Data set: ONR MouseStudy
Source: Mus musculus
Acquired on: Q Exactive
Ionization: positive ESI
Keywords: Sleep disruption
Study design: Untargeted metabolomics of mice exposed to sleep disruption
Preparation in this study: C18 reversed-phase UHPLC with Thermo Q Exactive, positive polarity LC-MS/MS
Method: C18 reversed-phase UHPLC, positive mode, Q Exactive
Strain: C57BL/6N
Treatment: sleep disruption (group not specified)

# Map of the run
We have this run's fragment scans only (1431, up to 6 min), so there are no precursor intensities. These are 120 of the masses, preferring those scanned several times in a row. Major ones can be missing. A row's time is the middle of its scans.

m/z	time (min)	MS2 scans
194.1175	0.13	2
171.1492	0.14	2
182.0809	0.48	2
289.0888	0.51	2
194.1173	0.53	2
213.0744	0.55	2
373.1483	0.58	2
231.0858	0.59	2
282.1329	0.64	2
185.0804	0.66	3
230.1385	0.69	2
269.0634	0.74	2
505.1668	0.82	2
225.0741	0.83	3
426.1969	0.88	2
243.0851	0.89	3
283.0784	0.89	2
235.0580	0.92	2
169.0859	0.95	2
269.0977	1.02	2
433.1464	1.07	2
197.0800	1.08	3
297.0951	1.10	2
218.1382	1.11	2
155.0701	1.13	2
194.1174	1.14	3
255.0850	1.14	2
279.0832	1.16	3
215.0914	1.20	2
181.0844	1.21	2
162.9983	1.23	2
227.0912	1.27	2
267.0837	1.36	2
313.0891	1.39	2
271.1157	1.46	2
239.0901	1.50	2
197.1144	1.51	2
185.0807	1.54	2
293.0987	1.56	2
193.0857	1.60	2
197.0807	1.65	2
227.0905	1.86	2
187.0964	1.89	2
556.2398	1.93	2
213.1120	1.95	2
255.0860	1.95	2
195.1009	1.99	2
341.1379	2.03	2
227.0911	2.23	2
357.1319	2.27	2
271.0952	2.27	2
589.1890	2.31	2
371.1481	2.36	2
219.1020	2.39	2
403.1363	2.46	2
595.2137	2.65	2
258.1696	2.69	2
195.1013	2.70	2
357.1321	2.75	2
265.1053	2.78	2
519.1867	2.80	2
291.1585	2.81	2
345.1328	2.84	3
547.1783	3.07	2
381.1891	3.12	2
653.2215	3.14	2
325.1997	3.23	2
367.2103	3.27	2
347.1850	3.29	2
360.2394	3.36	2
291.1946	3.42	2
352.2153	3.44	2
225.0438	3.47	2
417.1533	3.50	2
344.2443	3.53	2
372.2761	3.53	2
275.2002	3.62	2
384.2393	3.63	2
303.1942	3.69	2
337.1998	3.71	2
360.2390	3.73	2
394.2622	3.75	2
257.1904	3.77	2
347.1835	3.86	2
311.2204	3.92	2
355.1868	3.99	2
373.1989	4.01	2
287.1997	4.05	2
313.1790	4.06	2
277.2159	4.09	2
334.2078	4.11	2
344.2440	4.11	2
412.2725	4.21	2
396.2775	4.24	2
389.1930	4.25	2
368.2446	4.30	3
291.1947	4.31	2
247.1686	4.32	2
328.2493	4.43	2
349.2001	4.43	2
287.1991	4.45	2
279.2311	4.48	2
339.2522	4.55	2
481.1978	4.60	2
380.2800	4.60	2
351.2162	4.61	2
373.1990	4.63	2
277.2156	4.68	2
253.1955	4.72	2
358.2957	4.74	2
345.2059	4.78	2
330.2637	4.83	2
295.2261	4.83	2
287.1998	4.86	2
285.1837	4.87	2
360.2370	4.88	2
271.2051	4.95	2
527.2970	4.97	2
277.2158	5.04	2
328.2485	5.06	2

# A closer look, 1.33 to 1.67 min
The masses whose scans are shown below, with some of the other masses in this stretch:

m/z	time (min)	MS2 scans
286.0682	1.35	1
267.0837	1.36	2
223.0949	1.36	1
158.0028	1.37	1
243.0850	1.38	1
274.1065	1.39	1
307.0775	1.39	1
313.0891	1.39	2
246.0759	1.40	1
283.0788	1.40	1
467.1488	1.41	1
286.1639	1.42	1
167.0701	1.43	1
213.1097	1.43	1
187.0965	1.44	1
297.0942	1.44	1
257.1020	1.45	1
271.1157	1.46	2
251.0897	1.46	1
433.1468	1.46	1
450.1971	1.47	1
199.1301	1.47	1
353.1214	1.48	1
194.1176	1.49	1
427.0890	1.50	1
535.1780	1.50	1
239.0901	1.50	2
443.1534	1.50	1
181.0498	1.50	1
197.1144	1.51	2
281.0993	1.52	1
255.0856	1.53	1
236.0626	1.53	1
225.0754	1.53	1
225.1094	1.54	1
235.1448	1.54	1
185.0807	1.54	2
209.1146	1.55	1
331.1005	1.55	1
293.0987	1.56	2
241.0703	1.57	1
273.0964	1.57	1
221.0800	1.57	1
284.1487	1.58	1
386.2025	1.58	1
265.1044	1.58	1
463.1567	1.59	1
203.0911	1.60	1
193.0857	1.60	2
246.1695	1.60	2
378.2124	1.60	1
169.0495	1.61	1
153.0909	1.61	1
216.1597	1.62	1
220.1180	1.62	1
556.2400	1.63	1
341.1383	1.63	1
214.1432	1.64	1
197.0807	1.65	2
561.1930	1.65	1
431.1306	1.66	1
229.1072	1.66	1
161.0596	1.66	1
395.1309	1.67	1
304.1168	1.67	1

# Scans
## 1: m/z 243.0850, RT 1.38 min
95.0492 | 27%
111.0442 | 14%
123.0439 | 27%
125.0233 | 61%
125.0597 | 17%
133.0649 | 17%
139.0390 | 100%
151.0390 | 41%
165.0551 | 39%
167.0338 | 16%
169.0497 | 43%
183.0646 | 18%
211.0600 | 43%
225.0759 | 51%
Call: C11H15O6+; most likely C11H14O6 as [M+H]+. No structure assigned.
Peaks: 95.0492 C6H7O+ (loss of C5H8O5) | 111.0442 C6H7O2+ (loss of C5H8O4) | 123.0439 C7H7O2+ (loss of C4H8O4) | 125.0233 C6H5O3+ (loss of C5H10O3) | 125.0597 C7H9O2+ (loss of C4H6O4) | 133.0649 C9H9O+ (loss of C2H6O5) | 139.0390 C7H7O3+ (loss of C4H8O3) | 151.0390 C8H7O3+ (loss of C3H8O3) | 165.0551 C9H9O3+ (loss of C2H6O3) | 167.0338 C8H7O4+ (loss of C3H8O2) | 169.0497 C8H9O4+ (loss of C3H6O2) | 183.0646 C9H11O4+ (loss of C2H4O2) | 211.0600 C10H11O5+ (loss of CH4O) | 225.0759 C11H13O5+ (loss of H2O)

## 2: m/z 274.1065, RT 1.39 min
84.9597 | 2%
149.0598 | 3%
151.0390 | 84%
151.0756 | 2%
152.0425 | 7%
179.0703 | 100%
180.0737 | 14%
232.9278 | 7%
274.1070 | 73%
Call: Tentative formulas, best first: C15H16NO4+, score 0.79. If right, neutral C15H15NO4, [M+H]+. If C15H16NO4+: assigned product ions: 179.0703 C10H11O3+, 151.0390 C8H7O3+.

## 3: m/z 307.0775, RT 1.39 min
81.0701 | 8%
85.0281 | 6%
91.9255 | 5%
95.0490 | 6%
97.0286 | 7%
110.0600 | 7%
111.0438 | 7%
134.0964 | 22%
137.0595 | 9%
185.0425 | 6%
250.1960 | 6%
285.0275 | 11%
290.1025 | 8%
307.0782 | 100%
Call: The ion is C13H16NaO7+. This scan alone may not settle the call.

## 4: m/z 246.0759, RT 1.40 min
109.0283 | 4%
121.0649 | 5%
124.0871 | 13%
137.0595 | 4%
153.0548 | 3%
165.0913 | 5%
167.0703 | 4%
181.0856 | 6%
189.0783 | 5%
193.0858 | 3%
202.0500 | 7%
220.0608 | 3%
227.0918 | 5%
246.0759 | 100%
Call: Small ions: 153.0548 C8H9O3+, 121.0649 C8H9O+.

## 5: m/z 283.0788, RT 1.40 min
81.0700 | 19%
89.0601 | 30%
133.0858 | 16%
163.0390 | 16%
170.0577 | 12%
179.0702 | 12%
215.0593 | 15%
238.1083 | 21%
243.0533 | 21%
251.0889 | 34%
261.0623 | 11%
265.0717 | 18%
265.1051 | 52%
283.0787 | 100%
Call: Tentative composition C11H16NaO7+. Another ion of the same compound would help confirm this.

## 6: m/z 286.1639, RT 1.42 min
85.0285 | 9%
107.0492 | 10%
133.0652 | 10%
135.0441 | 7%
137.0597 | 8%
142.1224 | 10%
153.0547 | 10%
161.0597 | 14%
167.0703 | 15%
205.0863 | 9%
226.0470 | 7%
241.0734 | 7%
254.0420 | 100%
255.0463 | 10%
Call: Small ions: 153.0547 C8H9O3+, 107.0492 C7H7O+, 85.0285 C4H5O2+.

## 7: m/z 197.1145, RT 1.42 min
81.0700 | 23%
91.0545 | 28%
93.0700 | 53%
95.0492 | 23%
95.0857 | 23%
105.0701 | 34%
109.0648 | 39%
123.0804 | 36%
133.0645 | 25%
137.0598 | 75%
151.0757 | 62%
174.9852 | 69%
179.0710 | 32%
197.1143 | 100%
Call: Tentative composition C9H18NaO3+. The call may need more than this one scan.

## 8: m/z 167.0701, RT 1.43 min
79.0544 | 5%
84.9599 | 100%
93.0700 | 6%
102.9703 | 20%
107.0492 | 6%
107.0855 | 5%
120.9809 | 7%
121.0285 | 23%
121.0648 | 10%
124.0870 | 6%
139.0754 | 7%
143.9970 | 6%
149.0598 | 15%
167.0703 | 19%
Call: C9H11O3+; most likely C9H10O3 as [M+H]+. No structure assigned. Some main peaks are unassigned, so the spectrum may be mixed.

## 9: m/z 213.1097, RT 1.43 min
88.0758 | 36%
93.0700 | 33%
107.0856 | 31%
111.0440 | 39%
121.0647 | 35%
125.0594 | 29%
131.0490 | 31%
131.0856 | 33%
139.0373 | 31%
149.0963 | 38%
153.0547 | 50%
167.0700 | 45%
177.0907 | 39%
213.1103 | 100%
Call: Tentative composition C9H18NaO4+. The call may need more than this one scan.

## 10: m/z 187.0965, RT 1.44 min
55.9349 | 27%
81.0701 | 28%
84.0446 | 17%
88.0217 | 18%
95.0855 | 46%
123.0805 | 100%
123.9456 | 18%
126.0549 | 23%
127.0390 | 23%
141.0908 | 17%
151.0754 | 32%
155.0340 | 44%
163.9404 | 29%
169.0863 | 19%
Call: C9H15O4+; most likely C9H14O4 as [M+H]+. No structure assigned.
Peaks: 81.0701 C6H9+ (loss of C3H6O4) | 95.0855 C7H11+ (loss of C2H4O4) | 123.0805 C8H11O+ (loss of CH2O2 + H2O) | 127.0390 C6H7O3+ (loss of C3H8O) | 141.0908 C8H13O2+ (loss of CH2O2) | 151.0754 C9H11O2+ (loss of 2 H2O) | 169.0863 C9H13O3+ (loss of H2O)

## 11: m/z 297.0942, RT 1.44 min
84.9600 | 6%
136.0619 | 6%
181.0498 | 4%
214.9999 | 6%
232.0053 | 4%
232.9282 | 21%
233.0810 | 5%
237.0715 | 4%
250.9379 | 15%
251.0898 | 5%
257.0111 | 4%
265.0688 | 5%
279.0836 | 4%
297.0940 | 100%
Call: Tentative composition C12H18NaO7+. This scan alone may not settle the call.

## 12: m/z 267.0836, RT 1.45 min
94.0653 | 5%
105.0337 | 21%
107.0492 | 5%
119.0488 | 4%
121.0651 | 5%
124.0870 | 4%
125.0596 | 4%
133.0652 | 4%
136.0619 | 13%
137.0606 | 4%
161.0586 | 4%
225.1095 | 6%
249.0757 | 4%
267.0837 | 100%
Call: Tentative composition C11H16NaO6+. Another ion of the same compound would help confirm this.
Peaks: 105.0337 C7H5O+ | 107.0492 C7H7O+ (loss of C4H9NaO5) | 119.0488 C8H7O+ | 121.0651 C8H9O+ (loss of C3H7NaO5) | 125.0596 C7H9O2+ (loss of C4H7NaO4) | 133.0652 C9H9O+ | 137.0606 C8H9O2+ (loss of C3H7NaO4) | 267.0837 C11H16NaO6+ precursor

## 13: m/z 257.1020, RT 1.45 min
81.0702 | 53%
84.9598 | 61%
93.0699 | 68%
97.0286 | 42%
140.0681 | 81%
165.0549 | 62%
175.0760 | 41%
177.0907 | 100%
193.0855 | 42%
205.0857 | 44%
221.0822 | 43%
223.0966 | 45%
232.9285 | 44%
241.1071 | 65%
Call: Tentative composition C12H17O6+.
Peaks: 81.0702 C6H9+ (loss of C6H8O6) | 93.0699 C7H9+ (loss of C5H8O6) | 97.0286 C5H5O2+ (loss of C7H12O4) | 165.0549 C9H9O3+ (loss of C3H8O3) | 175.0760 C11H11O2+ | 177.0907 C11H13O2+ (loss of CH4O4) | 193.0855 C11H13O3+ (loss of CH2O2 + H2O)

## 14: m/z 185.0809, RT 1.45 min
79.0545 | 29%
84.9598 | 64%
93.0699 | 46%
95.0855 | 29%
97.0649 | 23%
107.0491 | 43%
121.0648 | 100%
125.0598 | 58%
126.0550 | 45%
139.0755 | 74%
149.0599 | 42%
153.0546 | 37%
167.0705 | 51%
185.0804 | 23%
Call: C9H13O4+; most likely C9H12O4 as [M+H]+. No structure assigned.
Peaks: 79.0545 C6H7+ (loss of C3H6O4) | 93.0699 C7H9+ (loss of C2H4O4) | 95.0855 C7H11+ (loss of C2H2O4) | 97.0649 C6H9O+ (loss of C3H4O3) | 107.0491 C7H7O+ (loss of C2H6O3) | 121.0648 C8H9O+ (loss of CH2O2 + H2O) | 125.0598 C7H9O2+ (loss of C2H4O2) | 139.0755 C8H11O2+ (loss of CH2O2) | 149.0599 C9H9O2+ (loss of 2 H2O) | 153.0546 C8H9O3+ (loss of CH4O) | 167.0705 C9H11O3+ (loss of H2O) | 185.0804 C9H13O4+ precursor

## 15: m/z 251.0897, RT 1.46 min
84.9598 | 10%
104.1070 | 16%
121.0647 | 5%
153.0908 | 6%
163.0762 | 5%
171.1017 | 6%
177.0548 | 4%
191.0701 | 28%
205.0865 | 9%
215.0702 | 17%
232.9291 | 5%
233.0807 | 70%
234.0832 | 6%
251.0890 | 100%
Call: Tentative composition C11H16NaO5+. Another ion of the same compound would help confirm this.

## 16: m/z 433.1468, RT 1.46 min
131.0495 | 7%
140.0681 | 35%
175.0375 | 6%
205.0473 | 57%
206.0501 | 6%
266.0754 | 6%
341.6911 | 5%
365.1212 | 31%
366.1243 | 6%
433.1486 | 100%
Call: Tentative composition C20H26NaO9+.
Peaks: 131.0495 C9H7O+ | 175.0375 C8H8NaO3+ | 205.0473 C9H10NaO4+ | 266.0754 C11H15NaO6+• | 433.1486 C20H26NaO9+ precursor

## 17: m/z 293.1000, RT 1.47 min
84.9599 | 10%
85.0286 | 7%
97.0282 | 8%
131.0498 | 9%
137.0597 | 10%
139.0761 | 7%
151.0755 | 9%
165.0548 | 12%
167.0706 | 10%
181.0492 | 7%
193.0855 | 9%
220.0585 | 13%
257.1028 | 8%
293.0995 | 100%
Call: Tentative composition C13H18NaO6+. This scan alone may not settle the call.
Peaks: 85.0286 C4H5O2+ | 97.0282 C5H5O2+ (loss of C8H13NaO4) | 131.0498 C9H7O+ | 137.0597 C8H9O2+ (loss of C5H9NaO4) | 139.0761 C8H11O2+ (loss of C5H7NaO4) | 151.0755 C9H11O2+ (loss of C4H7NaO4) | 165.0548 C9H9O3+ (loss of C4H9NaO3) | 167.0706 C9H11O3+ (loss of C4H7NaO3) | 181.0492 C9H9O4+ (loss of C4H9NaO2) | 193.0855 C11H13O3+ (loss of C2H5NaO3) | 257.1028 C12H17O6+ (loss of CHNa) | 293.0995 C13H18NaO6+ precursor

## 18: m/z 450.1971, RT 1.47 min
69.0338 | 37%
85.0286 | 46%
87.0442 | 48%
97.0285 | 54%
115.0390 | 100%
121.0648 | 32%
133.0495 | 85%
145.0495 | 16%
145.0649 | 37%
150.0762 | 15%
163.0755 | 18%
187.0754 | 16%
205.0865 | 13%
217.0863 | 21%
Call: [M+NH4]+ of C19H28O11: osmanthuside H, OCC1(O)COC(OCC2OC(OCCc3ccc(O)cc3)C(O)C(O)C2O)C1O, or an isomer much like it. Class: Phenols.
Peaks: 69.0338 C4H5O+ | 85.0286 C4H5O2+ | 87.0442 C4H7O2+ | 97.0285 C5H5O2+ | 115.0390 C5H7O3+ | 121.0648 C8H9O+ | 133.0495 C5H9O4+ | 145.0495 C6H9O4+ | 145.0649 C10H9O+ | 150.0762 C5H12NO4+ | 163.0755 C10H11O2+ | 187.0754 C12H11O2+ | 205.0865 C12H13O3+ | 217.0863 C13H13O3+

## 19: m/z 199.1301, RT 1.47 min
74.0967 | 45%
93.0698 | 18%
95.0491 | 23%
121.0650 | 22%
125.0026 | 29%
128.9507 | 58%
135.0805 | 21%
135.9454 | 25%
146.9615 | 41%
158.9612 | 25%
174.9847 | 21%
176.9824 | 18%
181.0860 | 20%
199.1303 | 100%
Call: No confident match or formula.

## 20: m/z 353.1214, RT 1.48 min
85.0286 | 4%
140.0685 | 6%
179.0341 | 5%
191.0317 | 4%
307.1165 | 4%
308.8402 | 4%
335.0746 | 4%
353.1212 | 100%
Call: Tentative composition C15H22NaO8+. This scan alone may not settle the call.
Peaks: 85.0286 C4H5O2+ | 179.0341 C9H7O4+ | 191.0317 C8H8NaO4+ (loss of C7H14O4) | 307.1165 C14H20NaO6+ (loss of CH2O2) | 353.1212 C15H22NaO8+ precursor

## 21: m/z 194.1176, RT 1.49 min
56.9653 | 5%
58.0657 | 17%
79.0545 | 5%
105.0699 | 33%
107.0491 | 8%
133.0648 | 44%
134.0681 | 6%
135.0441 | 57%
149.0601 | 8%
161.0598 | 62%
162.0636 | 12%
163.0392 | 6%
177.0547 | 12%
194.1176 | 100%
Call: The ion is C11H16NO2+.
Peaks: 58.0657 C3H8N+ (loss of C8H8O2) | 79.0545 C6H7+ (loss of C5H9NO2) | 105.0699 C8H9+ (loss of C3H7NO2) | 107.0491 C7H7O+ (loss of C4H9NO) | 133.0648 C9H9O+ (loss of C2H7NO) | 135.0441 C8H7O2+ (loss of C3H9N) | 149.0601 C9H9O2+ (loss of C2H7N) | 194.1176 C11H16NO2+ precursor

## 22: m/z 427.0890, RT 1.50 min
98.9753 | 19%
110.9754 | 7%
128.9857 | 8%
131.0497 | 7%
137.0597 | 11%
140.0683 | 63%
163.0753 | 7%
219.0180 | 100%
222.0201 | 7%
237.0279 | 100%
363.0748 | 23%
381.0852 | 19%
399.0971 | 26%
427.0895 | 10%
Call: Likely metal adduct ion.

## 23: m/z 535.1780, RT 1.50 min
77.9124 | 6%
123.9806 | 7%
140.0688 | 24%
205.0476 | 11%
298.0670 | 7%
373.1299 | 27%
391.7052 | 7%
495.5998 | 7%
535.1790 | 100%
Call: Tentative composition C24H32NaO12+.

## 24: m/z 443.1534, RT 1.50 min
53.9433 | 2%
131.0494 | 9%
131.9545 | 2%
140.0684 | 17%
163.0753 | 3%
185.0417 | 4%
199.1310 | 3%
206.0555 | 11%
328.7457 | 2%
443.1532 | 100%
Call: C18H28NaO11+; most likely C18H28O11 as [M+Na]+. No structure assigned. This scan alone may not settle the call.
Peaks: 131.0494 C9H7O+ | 163.0753 C10H11O2+ | 185.0417 C6H10NaO5+ | 199.1310 C9H20NaO3+ | 206.0555 C9H11NaO4+• | 443.1532 C18H28NaO11+ precursor

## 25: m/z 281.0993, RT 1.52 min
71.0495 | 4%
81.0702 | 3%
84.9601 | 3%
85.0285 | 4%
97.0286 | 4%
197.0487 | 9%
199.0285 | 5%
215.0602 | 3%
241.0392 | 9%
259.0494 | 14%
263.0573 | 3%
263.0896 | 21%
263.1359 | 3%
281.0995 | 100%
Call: Tentative composition C12H18NaO6+.

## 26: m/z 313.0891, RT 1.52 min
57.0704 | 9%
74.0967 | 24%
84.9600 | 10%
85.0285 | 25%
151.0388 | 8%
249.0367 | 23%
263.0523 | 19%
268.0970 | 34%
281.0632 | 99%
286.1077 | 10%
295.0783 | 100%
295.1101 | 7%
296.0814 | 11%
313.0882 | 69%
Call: Tentative composition C12H18NaO8+.
Peaks: 57.0704 C4H9+ | 85.0285 C4H5O2+ | 151.0388 C8H7O3+ | 281.0632 C11H14NaO7+ (loss of CH4O) | 295.0783 C12H16NaO7+ (loss of H2O) | 313.0882 C12H18NaO8+ precursor

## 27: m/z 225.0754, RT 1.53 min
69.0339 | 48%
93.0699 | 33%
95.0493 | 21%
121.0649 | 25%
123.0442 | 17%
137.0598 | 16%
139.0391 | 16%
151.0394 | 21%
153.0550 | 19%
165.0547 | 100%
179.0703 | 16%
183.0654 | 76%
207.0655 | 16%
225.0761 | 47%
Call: The ion is C11H13O5+.
Peaks: 69.0339 C4H5O+ (loss of C7H8O4) | 93.0699 C7H9+ (loss of C4H4O5) | 95.0493 C6H7O+ (loss of C5H6O4) | 121.0649 C8H9O+ (loss of C3H4O4) | 123.0442 C7H7O2+ (loss of C4H6O3) | 137.0598 C8H9O2+ (loss of C3H4O3) | 139.0391 C7H7O3+ (loss of C4H6O2) | 151.0394 C8H7O3+ (loss of C3H6O2) | 153.0550 C8H9O3+ (loss of C3H4O2) | 165.0547 C9H9O3+ (loss of C2H4O2) | 179.0703 C10H11O3+ (loss of CH2O2) | 183.0654 C9H11O4+ (loss of C2H2O) | 207.0655 C11H11O4+ (loss of H2O) | 225.0761 C11H13O5+ precursor

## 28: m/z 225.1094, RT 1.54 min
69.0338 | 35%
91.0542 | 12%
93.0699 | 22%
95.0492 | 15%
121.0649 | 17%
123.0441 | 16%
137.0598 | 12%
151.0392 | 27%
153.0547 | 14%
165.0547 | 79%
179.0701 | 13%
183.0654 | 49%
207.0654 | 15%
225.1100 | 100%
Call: Tentative composition C10H18NaO4+. This scan alone may not settle the call.

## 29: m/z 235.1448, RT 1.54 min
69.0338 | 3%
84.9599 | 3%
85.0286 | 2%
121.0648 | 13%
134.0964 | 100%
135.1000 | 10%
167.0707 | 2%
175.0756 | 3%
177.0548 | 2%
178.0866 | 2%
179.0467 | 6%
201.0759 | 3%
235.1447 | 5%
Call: Tentative formulas, best first: C13H19N2O2+, score 0.55. If right, neutral C13H18N2O2, [M+H]+. If C13H19N2O2+: assigned ions: 134.0964 C9H12N+, 121.0648 C8H9O+.

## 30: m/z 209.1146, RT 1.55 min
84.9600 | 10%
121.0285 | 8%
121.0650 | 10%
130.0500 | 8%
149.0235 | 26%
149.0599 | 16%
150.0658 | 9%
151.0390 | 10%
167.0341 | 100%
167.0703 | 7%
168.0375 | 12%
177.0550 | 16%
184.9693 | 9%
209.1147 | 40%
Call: Tentative composition C10H18NaO3+. The call may need more than this one scan. Some main peaks are unassigned, so the spectrum may be mixed.

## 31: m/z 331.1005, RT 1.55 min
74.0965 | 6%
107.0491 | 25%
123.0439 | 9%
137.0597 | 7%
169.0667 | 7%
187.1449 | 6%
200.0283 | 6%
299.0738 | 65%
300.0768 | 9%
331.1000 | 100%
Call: Tentative composition C12H20NaO9+. Another ion of the same compound would help confirm this.
Peaks: 107.0491 C7H7O+ | 123.0439 C7H7O2+ | 137.0597 C8H9O2+ | 299.0738 C11H16NaO8+ (loss of CH4O) | 331.1000 C12H20NaO9+ precursor

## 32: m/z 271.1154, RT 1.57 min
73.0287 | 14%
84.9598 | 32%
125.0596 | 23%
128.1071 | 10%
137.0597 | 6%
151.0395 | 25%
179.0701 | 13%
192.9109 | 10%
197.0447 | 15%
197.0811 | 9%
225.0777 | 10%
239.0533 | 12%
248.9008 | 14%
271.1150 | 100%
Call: Tentative composition C11H20NaO6+. Another ion of the same compound would help confirm this.

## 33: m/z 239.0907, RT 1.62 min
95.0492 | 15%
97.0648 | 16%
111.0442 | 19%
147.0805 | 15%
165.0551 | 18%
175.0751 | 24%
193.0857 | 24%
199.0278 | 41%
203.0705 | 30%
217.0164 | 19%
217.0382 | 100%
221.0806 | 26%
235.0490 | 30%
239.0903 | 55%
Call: C12H15O5+; most likely C12H14O5 as [M+H]+. No structure assigned. This scan alone may not settle the call.
Peaks: 95.0492 C6H7O+ (loss of C6H8O4) | 97.0648 C6H9O+ (loss of C6H6O4) | 111.0442 C6H7O2+ (loss of C6H8O3) | 147.0805 C10H11O+ (loss of C2H4O4) | 165.0551 C9H9O3+ (loss of C3H6O2) | 175.0751 C11H11O2+ (loss of CH2O2 + H2O) | 193.0857 C11H13O3+ (loss of CH2O2) | 203.0705 C12H11O3+ (loss of 2 H2O) | 221.0806 C12H13O4+ (loss of H2O) | 239.0903 C12H15O5+ precursor
Possible structures for C12H14O5 [M+H]+ (probability): COC1=CC(=O)C2=C(C1=O)C(O)C(C)OC2C 0.17 | other 0.83

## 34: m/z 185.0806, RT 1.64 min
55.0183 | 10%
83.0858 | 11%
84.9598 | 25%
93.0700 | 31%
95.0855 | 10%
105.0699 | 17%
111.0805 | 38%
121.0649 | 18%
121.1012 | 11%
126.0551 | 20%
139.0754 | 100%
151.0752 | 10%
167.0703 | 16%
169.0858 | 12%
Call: C9H13O4+; most likely C9H12O4 as [M+H]+. No structure assigned.
Peaks: 55.0183 C3H3O+ (loss of C6H10O3) | 83.0858 C6H11+ (loss of C3H2O4) | 93.0700 C7H9+ (loss of C2H4O4) | 95.0855 C7H11+ (loss of C2H2O4) | 105.0699 C8H9+ (loss of CH4O4) | 111.0805 C7H11O+ (loss of C2H2O3) | 121.0649 C8H9O+ (loss of CH2O2 + H2O) | 139.0754 C8H11O2+ (loss of CH2O2) | 167.0703 C9H11O3+ (loss of H2O)

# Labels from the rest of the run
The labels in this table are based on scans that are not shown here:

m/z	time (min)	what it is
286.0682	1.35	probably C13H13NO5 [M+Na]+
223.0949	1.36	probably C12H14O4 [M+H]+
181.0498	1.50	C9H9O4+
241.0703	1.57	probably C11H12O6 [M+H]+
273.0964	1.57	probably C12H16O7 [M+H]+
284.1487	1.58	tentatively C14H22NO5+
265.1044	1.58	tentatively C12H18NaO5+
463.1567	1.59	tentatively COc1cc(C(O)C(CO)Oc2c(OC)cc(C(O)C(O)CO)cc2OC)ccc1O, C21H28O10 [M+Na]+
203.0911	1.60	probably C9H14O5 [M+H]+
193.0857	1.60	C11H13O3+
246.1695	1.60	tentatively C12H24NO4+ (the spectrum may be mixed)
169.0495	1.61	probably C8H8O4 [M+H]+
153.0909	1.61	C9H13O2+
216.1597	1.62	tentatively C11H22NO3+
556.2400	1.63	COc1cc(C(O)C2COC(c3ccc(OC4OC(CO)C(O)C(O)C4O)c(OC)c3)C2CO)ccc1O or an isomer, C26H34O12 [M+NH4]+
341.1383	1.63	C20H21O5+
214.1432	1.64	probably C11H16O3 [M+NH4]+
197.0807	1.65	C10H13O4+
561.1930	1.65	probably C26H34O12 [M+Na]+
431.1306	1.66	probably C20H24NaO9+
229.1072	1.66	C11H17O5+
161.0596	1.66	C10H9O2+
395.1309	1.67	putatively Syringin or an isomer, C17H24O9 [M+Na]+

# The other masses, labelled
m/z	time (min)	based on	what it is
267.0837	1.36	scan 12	tentatively C11H16NaO6+
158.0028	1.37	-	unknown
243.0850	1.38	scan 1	probably C11H14O6 [M+H]+
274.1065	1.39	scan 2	unknown
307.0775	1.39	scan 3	probably C13H16NaO7+
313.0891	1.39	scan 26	tentatively C12H18NaO8+
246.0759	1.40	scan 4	unknown
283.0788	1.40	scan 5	tentatively C11H16NaO7+
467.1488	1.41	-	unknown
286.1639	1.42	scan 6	unknown
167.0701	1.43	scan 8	probably C9H10O3 [M+H]+ (the spectrum may be mixed)
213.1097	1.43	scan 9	tentatively C9H18NaO4+
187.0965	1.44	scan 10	probably C9H14O4 [M+H]+
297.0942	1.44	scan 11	tentatively C12H18NaO7+
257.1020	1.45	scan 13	tentatively C12H17O6+
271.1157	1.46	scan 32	tentatively C11H20NaO6+
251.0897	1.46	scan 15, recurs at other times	tentatively C11H16NaO5+ (perhaps background, or a peak's tail)
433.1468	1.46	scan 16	tentatively C20H26NaO9+
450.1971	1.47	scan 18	osmanthuside H or an isomer, C19H28O11 [M+NH4]+
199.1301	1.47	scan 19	unknown
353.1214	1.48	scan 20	tentatively C15H22NaO8+
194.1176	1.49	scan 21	C11H16NO2+
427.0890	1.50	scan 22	probably a metal adduct ion
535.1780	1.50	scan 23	tentatively C24H32NaO12+
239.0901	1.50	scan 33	probably C12H14O5 [M+H]+
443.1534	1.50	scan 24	probably C18H28O11 [M+Na]+
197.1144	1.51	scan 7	tentatively C9H18NaO3+
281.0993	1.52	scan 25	tentatively C12H18NaO6+
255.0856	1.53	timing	probably [M+H-H2O]+ of the molecule that gives 273.0964 (C12H16O7)
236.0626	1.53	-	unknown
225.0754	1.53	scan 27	C11H13O5+
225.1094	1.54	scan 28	tentatively C10H18NaO4+
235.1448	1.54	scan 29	unknown
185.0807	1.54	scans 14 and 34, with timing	probably [M+H-H2O]+ of the molecule that gives 203.0911 (C9H14O5)
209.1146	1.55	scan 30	tentatively C10H18NaO3+ (the spectrum may be mixed)
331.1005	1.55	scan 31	tentatively C12H20NaO9+
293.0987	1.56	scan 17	tentatively C13H18NaO6+
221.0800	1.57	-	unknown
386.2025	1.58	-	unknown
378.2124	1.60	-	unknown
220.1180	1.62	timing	probably [M+NH4]+ of the molecule that gives 203.0911 (C9H14O5)
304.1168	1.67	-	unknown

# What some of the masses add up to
- At 1.57 min, 2 masses probably come from one molecule, C12H16O7: 273.0964 [M+H]+ and 255.0856 [M+H-H2O]+.
- At 1.60 min, 3 masses probably come from one molecule, C9H14O5: 203.0911 [M+H]+, 220.1180 [M+NH4]+ and 185.0807 [M+H-H2O]+.